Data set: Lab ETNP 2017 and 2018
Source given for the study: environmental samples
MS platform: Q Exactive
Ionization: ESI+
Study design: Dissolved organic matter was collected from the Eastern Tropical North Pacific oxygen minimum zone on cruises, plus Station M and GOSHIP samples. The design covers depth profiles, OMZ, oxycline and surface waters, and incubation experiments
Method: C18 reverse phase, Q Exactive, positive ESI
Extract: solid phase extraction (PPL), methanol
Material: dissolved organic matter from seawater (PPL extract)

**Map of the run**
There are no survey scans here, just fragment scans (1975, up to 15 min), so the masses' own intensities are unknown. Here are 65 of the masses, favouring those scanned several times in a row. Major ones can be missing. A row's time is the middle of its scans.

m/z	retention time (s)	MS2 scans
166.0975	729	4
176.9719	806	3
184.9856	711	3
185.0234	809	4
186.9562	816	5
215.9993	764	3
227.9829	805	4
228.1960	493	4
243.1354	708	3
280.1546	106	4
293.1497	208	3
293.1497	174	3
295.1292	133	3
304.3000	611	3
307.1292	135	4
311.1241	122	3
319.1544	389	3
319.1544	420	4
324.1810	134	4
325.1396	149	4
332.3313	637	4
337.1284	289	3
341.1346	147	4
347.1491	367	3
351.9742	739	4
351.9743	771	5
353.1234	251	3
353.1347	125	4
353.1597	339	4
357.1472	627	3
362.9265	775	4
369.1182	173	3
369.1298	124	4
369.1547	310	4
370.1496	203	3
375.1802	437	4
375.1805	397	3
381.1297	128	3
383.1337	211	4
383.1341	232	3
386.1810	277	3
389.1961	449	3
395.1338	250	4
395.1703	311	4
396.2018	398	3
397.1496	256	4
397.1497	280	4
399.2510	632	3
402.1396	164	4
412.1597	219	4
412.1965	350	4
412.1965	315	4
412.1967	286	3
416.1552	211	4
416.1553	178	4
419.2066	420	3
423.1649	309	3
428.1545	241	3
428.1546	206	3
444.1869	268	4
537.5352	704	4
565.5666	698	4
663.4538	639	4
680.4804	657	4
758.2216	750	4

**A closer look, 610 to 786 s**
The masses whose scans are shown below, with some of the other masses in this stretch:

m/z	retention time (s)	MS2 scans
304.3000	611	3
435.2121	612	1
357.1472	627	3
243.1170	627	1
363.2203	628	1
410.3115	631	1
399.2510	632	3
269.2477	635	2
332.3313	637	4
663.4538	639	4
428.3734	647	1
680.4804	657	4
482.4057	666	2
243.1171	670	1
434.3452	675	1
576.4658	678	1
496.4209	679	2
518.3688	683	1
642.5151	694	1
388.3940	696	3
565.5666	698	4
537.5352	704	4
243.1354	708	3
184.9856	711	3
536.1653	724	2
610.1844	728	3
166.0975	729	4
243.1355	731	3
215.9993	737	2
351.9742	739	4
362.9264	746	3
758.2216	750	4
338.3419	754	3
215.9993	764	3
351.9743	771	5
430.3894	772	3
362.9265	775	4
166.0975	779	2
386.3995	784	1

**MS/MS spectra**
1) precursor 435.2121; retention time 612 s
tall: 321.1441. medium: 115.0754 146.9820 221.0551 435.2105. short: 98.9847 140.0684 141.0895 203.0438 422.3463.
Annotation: C18H37NaO8P+; most likely C18H37O8P as [M+Na]+. No structure assigned. Class: Organic phosphoric acids and derivatives.
Ranked candidates for C18H37O8P [M+Na]+: bis(2-butoxyethyl) 2-(4-oxobutoxy)ethyl phosphate, CCCCOCCOP(=O)(OCCOCCCC)OCCOCCCC=O: 0.11 | CCCCOCCOP(=O)(OCCOCCCC)OCCOC(=O)CCC (in silico): 0.08 | CCCCOCCOP(=O)(OCCOCCCC)OCCOC(=O)C(C)C (in silico): 0.03 | other: 0.78
Peak formulas, by exact mass: 115.0754: C6H11O2+ | 146.9820: C2H5NaO4P+ | 203.0438: C6H13NaO4P+ | 221.0551: C6H15NaO5P+ | 321.1441: C12H27NaO6P+ | 435.2105: C18H37NaO8P+ precursor

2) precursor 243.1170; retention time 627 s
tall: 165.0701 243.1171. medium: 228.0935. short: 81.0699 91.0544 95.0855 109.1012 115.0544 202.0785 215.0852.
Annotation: The ion is C19H15+. Class: Triphenyl compounds.
Peak formulas, by exact mass: 91.0544: C7H7+ | 165.0701: C13H9+ | 215.0852: C17H11+ | 228.0935: C18H12+• | 243.1171: C19H15+ precursor

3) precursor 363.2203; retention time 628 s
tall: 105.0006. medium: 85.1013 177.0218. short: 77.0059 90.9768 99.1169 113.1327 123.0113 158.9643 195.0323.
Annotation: C18H35O5S+; most likely C18H34O5S as [M+H]+. No structure assigned. Class: Carboxylic acids and derivatives.
Ranked candidates for C18H34O5S [M+H]+: CCCCCCCCCCCCOC(=O)CCS(=O)CCC(=O)O (in silico): 0.12 | other: 0.88
Peak formulas, by exact mass: 77.0059: C2H5OS+ | 85.1013: C6H13+ | 105.0006: C3H5O2S+ | 177.0218: C6H9O4S+

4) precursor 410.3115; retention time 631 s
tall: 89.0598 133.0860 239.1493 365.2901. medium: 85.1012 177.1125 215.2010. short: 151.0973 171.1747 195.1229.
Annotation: C20H44NO7+; most likely C20H40O7 as [M+NH4]+. No structure assigned. Class: Carboxylic acids and derivatives.
Ranked candidates for C20H40O7 [M+NH4]+: CCCCCCCCCOCCOCCOCCOCCOCCOC=O (in silico): 0.14 | other: 0.86
Peak formulas, by exact mass: 85.1012: C6H13+ | 89.0598: C4H9O2+ | 133.0860: C6H13O3+ | 151.0973: C6H15O4+ | 171.1747: C11H23O+ | 177.1125: C8H17O4+ | 195.1229: C8H19O5+ | 215.2010: C13H27O2+ | 239.1493: C10H23O6+ | 365.2901: C19H41O6+

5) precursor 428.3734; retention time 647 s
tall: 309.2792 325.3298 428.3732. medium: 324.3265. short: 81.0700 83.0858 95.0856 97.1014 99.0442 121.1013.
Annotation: The ion is C25H50NO4+.
Ranked candidates for C25H50NO4 [M]+: CCCCCCCCC=CCCCCCCCC(=O)OCC[N+](C)(CCO)CCO: 0.10 | other: 0.90
Peak formulas, by exact mass: 81.0700: C6H9+ | 83.0858: C6H11+ | 95.0856: C7H11+ | 97.1014: C7H13+ | 99.0442: C5H7O2+ | 121.1013: C9H13+ | 309.2792: C20H37O2+ | 324.3265: C21H42NO+ | 428.3732: C25H50NO4+ precursor

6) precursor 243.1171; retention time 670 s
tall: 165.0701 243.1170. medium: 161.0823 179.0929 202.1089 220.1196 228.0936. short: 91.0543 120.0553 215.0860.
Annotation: The ion is C19H15+.
Peak formulas, by exact mass: 165.0701: C13H9+ | 215.0860: C17H11+ | 228.0936: C18H12+• | 243.1170: C19H15+ precursor

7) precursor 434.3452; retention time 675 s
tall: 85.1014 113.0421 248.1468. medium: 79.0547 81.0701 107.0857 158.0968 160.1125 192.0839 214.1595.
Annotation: Formula only (level 4): C27H47NOS, [M+H]+.
Peak formulas, by exact mass: 79.0547: C6H7+ | 81.0701: C6H9+ | 85.1014: C6H13+ | 107.0857: C8H11+ | 113.0421: C6H9S+ | 158.0968: C11H12N+ | 160.1125: C11H14N+ | 192.0839: C11H14NS+ | 214.1595: C15H20N+ | 248.1468: C15H22NS+

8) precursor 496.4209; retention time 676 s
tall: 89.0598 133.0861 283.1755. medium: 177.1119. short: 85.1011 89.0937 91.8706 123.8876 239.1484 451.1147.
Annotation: C26H58NO7+; most likely C26H54O7 as [M+NH4]+. No structure assigned. Class: Organooxygen compounds.
Peak formulas, by exact mass: 283.1755: C12H27O7+

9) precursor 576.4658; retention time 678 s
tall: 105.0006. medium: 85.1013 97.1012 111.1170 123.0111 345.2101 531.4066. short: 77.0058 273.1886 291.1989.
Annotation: The ion is C32H66NO5S+. Class: Carboxylic acids and derivatives.
Peak formulas, by exact mass: 77.0058: C2H5OS+ | 85.1013: C6H13+ | 97.1012: C7H13+ | 105.0006: C3H5O2S+ | 111.1170: C8H15+ | 123.0111: C3H7O3S+ | 273.1886: C15H29O2S+ | 291.1989: C15H31O3S+ | 531.4066: C30H59O5S+

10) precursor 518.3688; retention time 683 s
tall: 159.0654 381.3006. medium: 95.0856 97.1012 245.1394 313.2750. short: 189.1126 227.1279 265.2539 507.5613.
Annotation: C27H52NO8+; most likely C27H48O8 as [M+NH4]+. No structure assigned.
Ranked candidates for C27H48O8 [M+NH4]+: 2,3-diacetyloxypropyl 12-acetyloxyoctadecanoate, CCCCCCC(CCCCCCCCCCC(=O)OCC(COC(C)=O)OC(C)=O)OC(C)=O: 0.45 | 1,3-diacetyloxypropan-2-yl 12-acetyloxyoctadecanoate, CCCCCCC(CCCCCCCCCCC(=O)OC(COC(C)=O)COC(C)=O)OC(C)=O: 0.07 | CCCCCCCC(CCCCCCCCCC(=O)OCC(COC(C)=O)OC(C)=O)OC(C)=O: 0.06 | 2,3-diacetyloxypropyl 9-acetyloxyoctadecanoate, CCCCCCCCCC(CCCCCCCC(=O)OCC(COC(C)=O)OC(C)=O)OC(C)=O: 0.04 | 1,3-diacetyloxypropan-2-yl 10-acetyloxyoctadecanoate, CCCCCCCCC(CCCCCCCCC(=O)OC(COC(C)=O)COC(C)=O)OC(C)=O: 0.03 | other: 0.35
Peak formulas, by exact mass: 95.0856: C7H11+ | 97.1012: C7H13+ | 159.0654: C7H11O4+ | 189.1126: C9H17O4+ | 227.1279: C12H19O4+ | 245.1394: C12H21O5+ | 265.2539: C18H33O+ | 313.2750: C19H37O3+ | 381.3006: C23H41O4+

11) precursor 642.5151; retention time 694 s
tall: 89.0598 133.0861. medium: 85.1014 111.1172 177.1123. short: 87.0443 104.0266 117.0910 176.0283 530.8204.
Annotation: C33H72NO10+; most likely C33H68O10 as [M+NH4]+. No structure assigned. Class: Organooxygen compounds.
Ranked candidates for C33H68O10 [M+NH4]+: CCCCCCCCCCCCCCCOCCOCCOCCOCCOCCOCCOCCOCCOCCO: 0.51 | other: 0.49
Peak formulas, by exact mass: 85.1014: C6H13+ | 87.0443: C4H7O2+ | 89.0598: C4H9O2+ | 111.1172: C8H15+ | 117.0910: C6H13O2+ | 133.0861: C6H13O3+ | 177.1123: C8H17O4+

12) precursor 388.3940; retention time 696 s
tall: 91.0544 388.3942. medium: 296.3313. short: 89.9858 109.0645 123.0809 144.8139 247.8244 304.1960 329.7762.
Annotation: [M]+ of C27H50N: N-Benzyldimethylstearyl ammonium, CCCCCCCCCCCCCCCCCC[N+](C)(C)Cc1ccccc1, or an isomer much like it. Class: Benzene and substituted derivatives.
Ranked candidates for C27H50N [M]+: N-Benzyldimethylstearyl ammonium, CCCCCCCCCCCCCCCCCC[N+](C)(C)Cc1ccccc1: 0.48 | other: 0.52
Peak formulas, by exact mass: 91.0544: C7H7+ | 296.3313: C20H42N+ | 388.3942: C27H50N+ precursor

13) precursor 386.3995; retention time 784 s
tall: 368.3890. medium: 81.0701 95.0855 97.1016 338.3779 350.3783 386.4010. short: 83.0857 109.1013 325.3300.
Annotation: C24H52NO2+; most likely C24H51NO2 as [M+H]+. No structure assigned.
Peak formulas, by exact mass: 81.0701: C6H9+ | 83.0857: C6H11+ | 95.0855: C7H11+ | 97.1016: C7H13+ | 109.1013: C8H13+ | 338.3779: C23H48N+ | 350.3783: C24H48N+ | 368.3890: C24H50NO+ | 386.4010: C24H52NO2+ precursor

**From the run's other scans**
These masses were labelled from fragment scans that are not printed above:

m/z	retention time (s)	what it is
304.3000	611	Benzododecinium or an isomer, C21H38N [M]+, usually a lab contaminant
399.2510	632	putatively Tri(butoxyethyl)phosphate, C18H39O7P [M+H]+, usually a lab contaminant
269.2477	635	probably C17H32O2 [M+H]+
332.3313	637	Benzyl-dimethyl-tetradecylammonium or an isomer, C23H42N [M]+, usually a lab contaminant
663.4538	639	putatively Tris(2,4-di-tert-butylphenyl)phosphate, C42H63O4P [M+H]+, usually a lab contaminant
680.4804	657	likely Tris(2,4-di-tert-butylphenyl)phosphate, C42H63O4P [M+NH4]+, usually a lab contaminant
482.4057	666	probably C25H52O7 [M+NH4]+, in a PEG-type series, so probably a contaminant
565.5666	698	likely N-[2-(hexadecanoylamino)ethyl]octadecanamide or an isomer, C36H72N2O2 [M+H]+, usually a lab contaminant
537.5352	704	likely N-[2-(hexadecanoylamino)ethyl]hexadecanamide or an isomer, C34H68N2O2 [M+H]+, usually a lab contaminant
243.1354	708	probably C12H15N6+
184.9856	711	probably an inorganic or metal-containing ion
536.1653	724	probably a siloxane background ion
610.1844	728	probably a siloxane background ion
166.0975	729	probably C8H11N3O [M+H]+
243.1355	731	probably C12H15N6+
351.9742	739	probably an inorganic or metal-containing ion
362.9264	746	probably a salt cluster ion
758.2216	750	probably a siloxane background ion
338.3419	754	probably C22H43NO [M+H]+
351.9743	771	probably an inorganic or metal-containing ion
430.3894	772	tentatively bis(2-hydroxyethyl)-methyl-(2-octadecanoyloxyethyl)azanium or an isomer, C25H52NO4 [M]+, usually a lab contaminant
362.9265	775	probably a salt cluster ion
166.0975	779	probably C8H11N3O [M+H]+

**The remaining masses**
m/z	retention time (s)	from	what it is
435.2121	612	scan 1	probably C18H37O8P [M+Na]+
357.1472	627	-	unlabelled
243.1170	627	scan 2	C19H15+
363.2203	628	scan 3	probably C18H34O5S [M+H]+
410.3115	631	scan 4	probably C20H40O7 [M+NH4]+
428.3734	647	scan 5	C25H50NO4+
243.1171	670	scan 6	C19H15+
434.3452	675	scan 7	probably C27H47NOS [M+H]+
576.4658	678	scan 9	C32H66NO5S+
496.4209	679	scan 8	probably C26H54O7 [M+NH4]+, in a PEG-type series, so probably a contaminant
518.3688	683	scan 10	probably C27H48O8 [M+NH4]+
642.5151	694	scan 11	probably C33H68O10 [M+NH4]+
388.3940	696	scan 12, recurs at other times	N-Benzyldimethylstearyl ammonium or an isomer, C27H50N [M]+, usually a lab contaminant (perhaps background, or a peak's tail)
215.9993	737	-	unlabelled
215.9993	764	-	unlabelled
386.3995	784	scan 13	probably C24H51NO2 [M+H]+